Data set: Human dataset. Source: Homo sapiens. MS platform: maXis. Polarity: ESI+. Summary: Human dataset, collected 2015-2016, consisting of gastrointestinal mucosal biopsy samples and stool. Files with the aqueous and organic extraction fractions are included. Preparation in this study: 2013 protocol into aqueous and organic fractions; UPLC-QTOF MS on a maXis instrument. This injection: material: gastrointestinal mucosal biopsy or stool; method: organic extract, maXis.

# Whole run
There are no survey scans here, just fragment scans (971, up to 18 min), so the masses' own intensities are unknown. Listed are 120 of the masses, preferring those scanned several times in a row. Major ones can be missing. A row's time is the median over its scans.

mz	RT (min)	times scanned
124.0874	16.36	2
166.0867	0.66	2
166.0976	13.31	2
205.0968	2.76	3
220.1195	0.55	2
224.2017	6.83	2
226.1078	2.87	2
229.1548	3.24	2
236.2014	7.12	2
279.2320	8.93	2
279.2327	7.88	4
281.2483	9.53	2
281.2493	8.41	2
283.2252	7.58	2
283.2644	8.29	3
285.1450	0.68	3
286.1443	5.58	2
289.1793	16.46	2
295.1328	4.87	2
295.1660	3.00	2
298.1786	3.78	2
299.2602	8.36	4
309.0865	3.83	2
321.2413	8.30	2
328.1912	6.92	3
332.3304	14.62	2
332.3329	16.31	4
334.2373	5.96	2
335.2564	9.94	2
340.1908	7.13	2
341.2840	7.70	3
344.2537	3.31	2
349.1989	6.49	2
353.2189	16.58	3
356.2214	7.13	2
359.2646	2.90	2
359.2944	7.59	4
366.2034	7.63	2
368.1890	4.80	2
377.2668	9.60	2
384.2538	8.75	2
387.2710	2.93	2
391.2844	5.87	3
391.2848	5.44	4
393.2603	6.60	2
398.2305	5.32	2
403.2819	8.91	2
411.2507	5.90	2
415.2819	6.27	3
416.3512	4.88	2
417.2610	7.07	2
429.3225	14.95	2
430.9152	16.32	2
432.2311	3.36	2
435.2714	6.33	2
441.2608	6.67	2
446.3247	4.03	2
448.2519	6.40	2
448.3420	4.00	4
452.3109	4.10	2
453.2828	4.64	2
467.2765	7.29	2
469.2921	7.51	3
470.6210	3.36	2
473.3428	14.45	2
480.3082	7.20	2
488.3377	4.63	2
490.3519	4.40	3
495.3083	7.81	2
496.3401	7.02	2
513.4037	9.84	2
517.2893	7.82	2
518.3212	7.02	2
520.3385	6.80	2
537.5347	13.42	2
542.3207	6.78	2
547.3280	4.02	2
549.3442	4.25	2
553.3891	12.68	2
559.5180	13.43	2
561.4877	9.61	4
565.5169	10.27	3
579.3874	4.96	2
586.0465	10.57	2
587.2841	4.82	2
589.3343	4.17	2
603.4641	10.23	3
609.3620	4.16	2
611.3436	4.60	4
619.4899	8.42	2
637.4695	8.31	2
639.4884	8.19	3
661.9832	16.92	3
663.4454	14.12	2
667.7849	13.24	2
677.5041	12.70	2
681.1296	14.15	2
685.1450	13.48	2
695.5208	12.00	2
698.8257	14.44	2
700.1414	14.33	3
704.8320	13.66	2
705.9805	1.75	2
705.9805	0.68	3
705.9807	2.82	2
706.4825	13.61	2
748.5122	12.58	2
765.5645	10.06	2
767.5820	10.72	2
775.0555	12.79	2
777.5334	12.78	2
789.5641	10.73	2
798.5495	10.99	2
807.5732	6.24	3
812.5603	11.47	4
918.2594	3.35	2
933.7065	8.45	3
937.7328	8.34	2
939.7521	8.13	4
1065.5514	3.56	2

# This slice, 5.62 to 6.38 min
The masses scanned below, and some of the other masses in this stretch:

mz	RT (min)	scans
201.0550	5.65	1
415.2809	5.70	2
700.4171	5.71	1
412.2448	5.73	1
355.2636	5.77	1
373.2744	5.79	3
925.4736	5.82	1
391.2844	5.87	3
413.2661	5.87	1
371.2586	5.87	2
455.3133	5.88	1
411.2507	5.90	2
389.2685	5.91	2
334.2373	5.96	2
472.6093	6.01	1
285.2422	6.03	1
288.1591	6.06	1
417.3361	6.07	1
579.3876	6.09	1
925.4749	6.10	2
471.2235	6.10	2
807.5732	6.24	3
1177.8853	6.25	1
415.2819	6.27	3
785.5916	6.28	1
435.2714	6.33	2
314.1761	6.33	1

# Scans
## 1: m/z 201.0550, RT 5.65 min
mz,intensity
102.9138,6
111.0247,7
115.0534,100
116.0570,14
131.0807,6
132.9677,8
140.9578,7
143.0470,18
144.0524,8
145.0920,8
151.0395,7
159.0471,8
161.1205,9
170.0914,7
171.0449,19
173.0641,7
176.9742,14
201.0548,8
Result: Tentative composition C12H9O3+.
Peak formulas, by exact mass:
201.0548 C12H9O3+ precursor
171.0449 C11H7O2+ (loss of CH2O)
151.0395 C8H7O3+ (loss of C4H2)
115.0534 C9H7+ (loss of C3H2O3)

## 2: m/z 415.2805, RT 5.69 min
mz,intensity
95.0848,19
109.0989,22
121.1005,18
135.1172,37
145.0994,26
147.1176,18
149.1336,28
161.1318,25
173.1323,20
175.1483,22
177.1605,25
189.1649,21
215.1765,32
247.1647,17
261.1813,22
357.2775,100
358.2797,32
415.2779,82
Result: The ion is C24H40NaO4+.
Peak formulas, by exact mass:
415.2779 C24H40NaO4+ precursor
261.1813 C15H26NaO2+
247.1647 C14H24NaO2+
189.1649 C14H21+
175.1483 C13H19+
173.1323 C13H17+
161.1318 C12H17+
147.1176 C11H15+
135.1172 C10H15+
121.1005 C9H13+
95.0848 C7H11+

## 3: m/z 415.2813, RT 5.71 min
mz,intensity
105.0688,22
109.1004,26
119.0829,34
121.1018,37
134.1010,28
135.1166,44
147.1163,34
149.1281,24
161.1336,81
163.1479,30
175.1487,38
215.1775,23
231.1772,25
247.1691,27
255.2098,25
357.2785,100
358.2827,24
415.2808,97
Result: C24H40NaO4+; most likely C24H40O4 as [M+Na]+. No structure assigned. Class: Steroids and steroid derivatives.
Ranked candidates for C24H40O4 [M+Na]+:
1beta,3alpha-Dihydroxy-5beta-cholan-24-oic Acid, CC(CCC(=O)O)C1CCC2C3CCC4CC(O)CC(O)C4(C)C3CCC12C: 7%
CC(CCC(=O)O)C1CCC2C3CCC4CC(O)CCC4(C)C3C(O)CC12C: 7%
11beta,12beta-Dihydroxy-5beta-cholan-24-oic Acid, CC(CCC(=O)O)C1CCC2C3CCC4CCCCC4(C)C3C(O)C(O)C12C: 6%
Deoxycholic acid, CC(CCC(=O)O)C1CCC2C3CCC4CC(O)CCC4(C)C3CC(O)C12C: 5%
Avideoxycholic acid, CC(CCC(=O)O)C1C(O)CC2C3CCC4CC(O)CCC4(C)C3CCC21C: 4%
not listed: 71%
Peak formulas, by exact mass:
415.2808 C24H40NaO4+ precursor
247.1691 C16H23O2+
175.1487 C13H19+
163.1479 C12H19+
161.1336 C12H17+
147.1163 C11H15+
135.1166 C10H15+
121.1018 C9H13+
109.1004 C8H13+
105.0688 C8H9+

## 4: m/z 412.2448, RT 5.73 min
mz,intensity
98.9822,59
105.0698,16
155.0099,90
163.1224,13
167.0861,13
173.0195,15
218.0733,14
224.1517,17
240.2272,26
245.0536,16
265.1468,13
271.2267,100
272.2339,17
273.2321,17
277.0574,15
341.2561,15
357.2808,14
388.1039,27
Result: [M+H]+ of LPE 13:0, C18H38NO7P (rule-based lipid annotation). Branching and the place of the chain on the backbone are not determined.
Peak formulas, by exact mass:
271.2267 C16H31O3+
173.0195 C3H10O6P+
167.0861 C13H11+
155.0099 C3H8O5P+
105.0698 C8H9+

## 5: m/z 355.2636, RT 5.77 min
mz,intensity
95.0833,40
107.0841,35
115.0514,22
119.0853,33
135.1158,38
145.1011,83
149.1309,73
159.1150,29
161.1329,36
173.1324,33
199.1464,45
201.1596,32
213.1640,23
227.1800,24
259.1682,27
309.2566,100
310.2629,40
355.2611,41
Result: The ion is C24H35O2+. May be an in-source fragment.
Peak formulas, by exact mass:
355.2611 C24H35O2+ precursor
309.2566 C23H33+ (loss of CH2O2)
259.1682 C17H23O2+ (loss of C7H12)
227.1800 C17H23+
213.1640 C16H21+
199.1464 C15H19+
173.1324 C13H17+
161.1329 C12H17+
149.1309 C11H17+
145.1011 C11H13+
135.1158 C10H15+
119.0853 C9H11+
107.0841 C8H11+

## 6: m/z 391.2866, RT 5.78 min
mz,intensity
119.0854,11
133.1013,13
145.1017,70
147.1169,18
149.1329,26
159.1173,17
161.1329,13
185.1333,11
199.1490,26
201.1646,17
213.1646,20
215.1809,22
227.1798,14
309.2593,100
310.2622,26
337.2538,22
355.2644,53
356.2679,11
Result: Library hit: 12-Ketolithocholic acid; C24H38O4; [M+H]+; CC(CCC(=O)O)C1CCC2C3CCC4CC(O)CCC4(C)C3CC(=O)C12C.
Peak formulas, by exact mass:
355.2644 C24H35O2+ (loss of 2 H2O)
337.2538 C24H33O+ (loss of 3 H2O)
309.2593 C23H33+
227.1798 C17H23+
215.1809 C16H23+
213.1646 C16H21+
201.1646 C15H21+
199.1490 C15H19+
185.1333 C14H17+
161.1329 C12H17+
159.1173 C12H15+
149.1329 C11H17+
147.1169 C11H15+
145.1017 C11H13+
133.1013 C10H13+
119.0854 C9H11+

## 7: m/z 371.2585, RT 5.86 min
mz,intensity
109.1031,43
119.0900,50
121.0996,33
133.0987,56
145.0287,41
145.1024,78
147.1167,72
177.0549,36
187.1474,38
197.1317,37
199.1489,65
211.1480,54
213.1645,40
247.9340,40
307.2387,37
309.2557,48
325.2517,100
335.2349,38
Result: The ion is C24H35O3+.
Peak formulas, by exact mass:
335.2349 C24H31O+ (loss of 2 H2O)
325.2517 C23H33O+ (loss of CH2O2)
309.2557 C23H33+ (loss of CH2O3)
307.2387 C23H31+ (loss of CH2O2 + H2O)
213.1645 C16H21+
211.1480 C16H19+
199.1489 C15H19+
197.1317 C15H17+
187.1474 C14H19+
177.0549 C10H9O3+
147.1167 C11H15+
145.0287 C9H5O2+
121.0996 C9H13+

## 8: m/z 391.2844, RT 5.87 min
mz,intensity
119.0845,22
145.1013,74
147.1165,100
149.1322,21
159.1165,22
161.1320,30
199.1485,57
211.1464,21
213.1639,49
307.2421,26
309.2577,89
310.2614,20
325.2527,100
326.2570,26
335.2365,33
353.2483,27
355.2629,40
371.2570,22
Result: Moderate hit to 12-Ketolithocholic acid, CC(CCC(=O)O)C1CCC2C3CCC4CC(O)CCC4(C)C3CC(=O)C12C; C24H38O4 as [M+H]+. The formula is firmer than the structure.
Peak formulas, by exact mass:
355.2629 C24H35O2+ (loss of 2 H2O)
309.2577 C23H33+
213.1639 C16H21+
211.1464 C16H19+
199.1485 C15H19+
161.1320 C12H17+
159.1165 C12H15+
149.1322 C11H17+
147.1165 C11H15+
145.1013 C11H13+

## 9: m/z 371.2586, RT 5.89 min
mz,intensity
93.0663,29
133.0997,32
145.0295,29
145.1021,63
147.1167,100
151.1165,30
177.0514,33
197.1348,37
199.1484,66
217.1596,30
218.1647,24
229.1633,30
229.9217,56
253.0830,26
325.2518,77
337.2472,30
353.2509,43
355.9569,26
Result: The ion is C24H35O3+.

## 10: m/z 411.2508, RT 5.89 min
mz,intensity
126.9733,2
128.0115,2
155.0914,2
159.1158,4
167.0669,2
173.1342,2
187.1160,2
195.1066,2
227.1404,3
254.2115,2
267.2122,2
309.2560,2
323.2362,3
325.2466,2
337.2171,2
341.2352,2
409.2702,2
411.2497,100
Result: The ion is C24H36NaO4+. Another ion of the same compound would help confirm this.

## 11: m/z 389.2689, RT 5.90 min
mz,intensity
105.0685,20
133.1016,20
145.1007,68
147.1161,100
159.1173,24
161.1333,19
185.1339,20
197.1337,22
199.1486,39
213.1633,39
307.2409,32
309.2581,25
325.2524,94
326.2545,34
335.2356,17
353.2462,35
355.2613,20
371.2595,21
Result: The ion is C24H37O4+. Class: Steroids and steroid derivatives.
Peak formulas, by exact mass:
371.2595 C24H35O3+ (loss of H2O)
353.2462 C24H33O2+ (loss of 2 H2O)
335.2356 C24H31O+ (loss of 3 H2O)
325.2524 C23H33O+ (loss of CH2O2 + H2O)
309.2581 C23H33+ (loss of CH4O4)
307.2409 C23H31+
213.1633 C16H21+
199.1486 C15H19+
197.1337 C15H17+
161.1333 C12H17+
159.1173 C12H15+
147.1161 C11H15+
145.1007 C11H13+
133.1016 C10H13+
105.0685 C8H9+

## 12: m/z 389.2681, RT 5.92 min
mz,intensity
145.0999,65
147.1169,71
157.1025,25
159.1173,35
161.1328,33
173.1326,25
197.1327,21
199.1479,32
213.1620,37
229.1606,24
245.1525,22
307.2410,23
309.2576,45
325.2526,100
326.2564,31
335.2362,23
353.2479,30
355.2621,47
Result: The ion is C24H37O4+.
Peak formulas, by exact mass:
353.2479 C24H33O2+ (loss of 2 H2O)
335.2362 C24H31O+ (loss of 3 H2O)
325.2526 C23H33O+ (loss of CH2O2 + H2O)
309.2576 C23H33+ (loss of CH4O4)
307.2410 C23H31+
245.1525 C16H21O2+
213.1620 C16H21+
199.1479 C15H19+
197.1327 C15H17+
173.1326 C13H17+
161.1328 C12H17+
159.1173 C12H15+
147.1169 C11H15+
145.0999 C11H13+

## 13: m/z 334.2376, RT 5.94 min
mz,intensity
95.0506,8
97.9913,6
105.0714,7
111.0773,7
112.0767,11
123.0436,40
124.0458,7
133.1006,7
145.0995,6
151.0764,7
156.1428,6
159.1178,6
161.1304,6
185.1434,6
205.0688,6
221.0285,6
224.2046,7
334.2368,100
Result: Tentative composition C20H32NO3+.

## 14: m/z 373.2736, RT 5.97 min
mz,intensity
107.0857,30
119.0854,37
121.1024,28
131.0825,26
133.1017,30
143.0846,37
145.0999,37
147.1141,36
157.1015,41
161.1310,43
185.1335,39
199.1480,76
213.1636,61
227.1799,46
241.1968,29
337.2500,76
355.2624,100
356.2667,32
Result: Comes out with scan 6, and the two masses fit one molecule, C24H38O4, as [M+H]+ there and [M+H-H2O]+ here. The ion is then C24H37O3+.
Peak formulas, by exact mass:
355.2624 C24H35O2+ (loss of H2O)
337.2500 C24H33O+ (loss of 2 H2O)
227.1799 C17H23+
213.1636 C16H21+
199.1480 C15H19+
185.1335 C14H17+
161.1310 C12H17+
157.1015 C12H13+
145.0999 C11H13+
143.0846 C11H11+
133.1017 C10H13+
119.0854 C9H11+
107.0857 C8H11+

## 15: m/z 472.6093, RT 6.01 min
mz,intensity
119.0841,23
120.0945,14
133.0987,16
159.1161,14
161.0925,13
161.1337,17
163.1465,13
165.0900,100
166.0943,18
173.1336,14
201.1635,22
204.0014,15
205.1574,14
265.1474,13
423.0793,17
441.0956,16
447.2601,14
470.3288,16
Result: Unknown.

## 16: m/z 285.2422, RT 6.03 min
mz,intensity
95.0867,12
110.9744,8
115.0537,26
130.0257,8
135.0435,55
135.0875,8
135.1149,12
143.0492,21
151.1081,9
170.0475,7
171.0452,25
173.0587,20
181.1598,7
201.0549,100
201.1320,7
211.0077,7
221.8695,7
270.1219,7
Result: By mass alone: 95.0867 C7H11+.

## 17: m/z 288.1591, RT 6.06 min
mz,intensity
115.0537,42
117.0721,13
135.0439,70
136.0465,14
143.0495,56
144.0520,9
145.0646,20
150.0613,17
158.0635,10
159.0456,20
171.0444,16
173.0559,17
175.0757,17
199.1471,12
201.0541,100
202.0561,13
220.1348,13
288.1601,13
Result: The ion is C17H22NO3+.
Peak formulas, by exact mass:
288.1601 C17H22NO3+ precursor
201.0541 C12H9O3+ (loss of C5H13N)
199.1471 C15H19+ (loss of C2H3NO3)
175.0757 C11H11O2+
171.0444 C11H7O2+
145.0646 C10H9O+
143.0495 C10H7O+
135.0439 C8H7O2+
115.0537 C9H7+

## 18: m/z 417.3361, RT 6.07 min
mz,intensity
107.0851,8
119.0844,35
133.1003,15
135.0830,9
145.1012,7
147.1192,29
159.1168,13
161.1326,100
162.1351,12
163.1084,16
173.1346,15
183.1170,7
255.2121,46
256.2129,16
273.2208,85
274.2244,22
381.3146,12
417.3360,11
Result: Likely Tigogenin, CC1CCC2(OC1)OC1CC3C4CCC5CC(O)CCC5(C)C4CCC3(C)C1C2C or a close isomer (C27H44O3, [M+H]+).
Ranked candidates for C27H44O3 [M+H]+:
Tigogenin, CC1CCC2(OC1)OC1CC3C4CCC5CC(O)CCC5(C)C4CCC3(C)C1C2C: 14%
CC1=C(CCC(C)CO)OC2CC3C4CCC5CC(O)CCC5(C)C4CCC3(C)C12: 13%
CC1CCC2(OC1)OC1CC3C4CCC5CCCCC5(C)C4CC(O)C3(C)C1C2C: 11%
CC1CCC2(OC1)OC1CC3C4CCC5CCC(O)CC5(C)C4CCC3(C)C1C2C: 9%
CC1COC2(CC3C(CC4C5CCC6CC(O)CCC6(C)C5CCC34C)O2)C(C)C1: 8%
not listed: 45%
Peak formulas, by exact mass:
417.3360 C27H45O3+ precursor
381.3146 C27H41O+ (loss of 2 H2O)
273.2208 C19H29O+
255.2121 C19H27+
183.1170 C14H15+
161.1326 C12H17+
159.1168 C12H15+
145.1012 C11H13+
133.1003 C10H13+
119.0844 C9H11+
107.0851 C8H11+

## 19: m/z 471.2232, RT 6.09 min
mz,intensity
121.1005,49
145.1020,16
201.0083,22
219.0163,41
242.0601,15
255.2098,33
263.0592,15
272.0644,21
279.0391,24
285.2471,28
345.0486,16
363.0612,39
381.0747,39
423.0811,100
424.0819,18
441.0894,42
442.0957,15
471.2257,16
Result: By mass alone: 145.1020 C11H13+.

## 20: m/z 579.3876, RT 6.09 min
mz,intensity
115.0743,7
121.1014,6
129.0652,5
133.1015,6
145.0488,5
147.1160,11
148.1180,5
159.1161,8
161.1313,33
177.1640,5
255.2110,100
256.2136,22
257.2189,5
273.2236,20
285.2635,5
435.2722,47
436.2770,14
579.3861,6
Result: Timosaponin a1, CC1CCC2(OC1)OC1CC3C4CCC5CC(OC6OC(CO)C(O)C(O)C6O)CCC5(C)C4CCC3(C)C1C2C or a close isomer (C33H54O8, [M+H]+).
Ranked candidates for C33H54O8 [M+H]+:
Timosaponin a1, CC1CCC2(OC1)OC1CC3C4CCC5CC(OC6OC(CO)C(O)C(O)C6O)CCC5(C)C4CCC3(C)C1C2C: 29%
CC1CCC2(OC1)OC1CC3C4CCC5CC(OC(O)C(O)=C(O)C(O)CCO)CCC5(C)C4CCC3(C)C1C2C: 4%
not listed: 67%
Peak formulas, by exact mass:
579.3861 C33H55O8+ precursor
435.2722 C25H39O6+
255.2110 C19H27+
177.1640 C13H21+
161.1313 C12H17+
159.1161 C12H15+
147.1160 C11H15+
145.0488 C6H9O4+
133.1015 C10H13+
121.1014 C9H13+
115.0743 C6H11O2+

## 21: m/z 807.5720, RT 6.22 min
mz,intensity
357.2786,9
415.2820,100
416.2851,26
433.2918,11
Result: The ion is C48H80NaO8+.

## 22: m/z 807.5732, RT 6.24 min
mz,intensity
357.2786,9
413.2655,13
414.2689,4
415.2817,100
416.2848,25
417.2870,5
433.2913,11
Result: The ion is C48H80NaO8+. Class: Steroids and steroid derivatives.

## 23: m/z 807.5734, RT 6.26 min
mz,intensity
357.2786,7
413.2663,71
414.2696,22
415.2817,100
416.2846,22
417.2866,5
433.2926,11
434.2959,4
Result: The ion is C48H80NaO8+. Class: Steroids and steroid derivatives.

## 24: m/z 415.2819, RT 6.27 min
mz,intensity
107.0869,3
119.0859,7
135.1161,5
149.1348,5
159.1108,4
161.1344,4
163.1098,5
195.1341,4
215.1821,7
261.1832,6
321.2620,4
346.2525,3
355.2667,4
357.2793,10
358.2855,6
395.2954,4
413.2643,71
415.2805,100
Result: The ion is C24H40NaO4+.

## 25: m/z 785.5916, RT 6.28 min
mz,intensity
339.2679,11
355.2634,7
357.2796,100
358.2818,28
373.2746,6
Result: The ion is C48H81O8+. Class: Steroids and steroid derivatives.
Peak formulas, by exact mass:
373.2746 C24H37O3+
357.2796 C24H37O2+
355.2634 C24H35O2+
339.2679 C24H35O+

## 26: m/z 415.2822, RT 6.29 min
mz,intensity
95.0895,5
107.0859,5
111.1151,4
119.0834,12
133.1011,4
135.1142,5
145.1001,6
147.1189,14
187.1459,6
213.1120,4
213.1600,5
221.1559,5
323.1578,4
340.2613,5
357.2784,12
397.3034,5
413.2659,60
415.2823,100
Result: Tentative composition C24H40NaO4+.

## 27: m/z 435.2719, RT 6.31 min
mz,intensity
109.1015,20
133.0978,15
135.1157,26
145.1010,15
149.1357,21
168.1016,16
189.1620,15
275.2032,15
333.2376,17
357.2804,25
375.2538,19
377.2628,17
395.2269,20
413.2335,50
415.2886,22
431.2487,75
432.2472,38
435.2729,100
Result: By mass alone: 145.1010 C11H13+, 109.1015 C8H13+.

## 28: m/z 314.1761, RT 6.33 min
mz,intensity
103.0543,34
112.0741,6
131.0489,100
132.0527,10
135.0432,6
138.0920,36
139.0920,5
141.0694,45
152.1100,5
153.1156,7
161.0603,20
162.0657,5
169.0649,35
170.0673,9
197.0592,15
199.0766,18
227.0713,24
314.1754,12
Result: The ion is C19H24NO3+.
Peak formulas, by exact mass:
314.1754 C19H24NO3+ precursor
227.0713 C14H11O3+ (loss of C5H13N)
199.0766 C13H11O2+
197.0592 C13H9O2+
169.0649 C12H9O+
161.0603 C10H9O2+
141.0694 C11H9+
138.0920 C8H12NO+
135.0432 C8H7O2+
131.0489 C9H7O+
112.0741 C6H10NO+
103.0543 C8H7+

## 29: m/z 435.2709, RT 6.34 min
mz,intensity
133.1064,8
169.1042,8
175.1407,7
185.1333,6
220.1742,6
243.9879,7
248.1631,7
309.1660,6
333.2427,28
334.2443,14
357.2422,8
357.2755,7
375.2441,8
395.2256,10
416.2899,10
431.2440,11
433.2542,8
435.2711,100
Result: Tentative composition C23H40NaO6+. This spectrum alone may not be enough to confirm it.

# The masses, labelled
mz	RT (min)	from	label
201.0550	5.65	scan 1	tentatively C12H9O3+
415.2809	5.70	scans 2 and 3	probably C24H40O4 [M+Na]+
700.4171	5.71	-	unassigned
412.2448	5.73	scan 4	LPE 13:0, C18H38NO7P [M+H]+
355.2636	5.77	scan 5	C24H35O2+
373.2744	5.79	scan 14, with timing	probably [M+H-H2O]+ of the molecule that gives 391.2844 (putatively 12-Ketolithocholic acid)
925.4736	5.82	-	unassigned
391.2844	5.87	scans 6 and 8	putatively 12-Ketolithocholic acid, C24H38O4 [M+H]+
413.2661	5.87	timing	probably [M+Na]+ of the molecule that gives 391.2844 (putatively 12-Ketolithocholic acid)
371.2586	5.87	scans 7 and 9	C24H35O3+
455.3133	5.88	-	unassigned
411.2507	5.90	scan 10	probably C24H36NaO4+
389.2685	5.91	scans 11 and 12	C24H37O4+
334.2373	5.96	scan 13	tentatively C20H32NO3+
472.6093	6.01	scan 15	unassigned
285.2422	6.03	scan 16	unassigned
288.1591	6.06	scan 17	C17H22NO3+
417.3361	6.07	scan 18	likely Tigogenin or an isomer, C27H44O3 [M+H]+
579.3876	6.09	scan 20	Timosaponin a1 or an isomer, C33H54O8 [M+H]+
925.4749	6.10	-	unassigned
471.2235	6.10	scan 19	unassigned
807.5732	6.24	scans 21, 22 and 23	C48H80NaO8+
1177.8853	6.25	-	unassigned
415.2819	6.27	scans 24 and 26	probably C24H40NaO4+
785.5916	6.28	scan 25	C48H81O8+
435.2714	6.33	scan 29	tentatively C23H40NaO6+
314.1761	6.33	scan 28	C19H24NO3+

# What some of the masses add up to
- At 5.87 min, 3 masses probably come from one molecule, putatively 12-Ketolithocholic acid (C24H38O4): 391.2844 [M+H]+, 413.2661 [M+Na]+ and 373.2744 [M+H-H2O]+.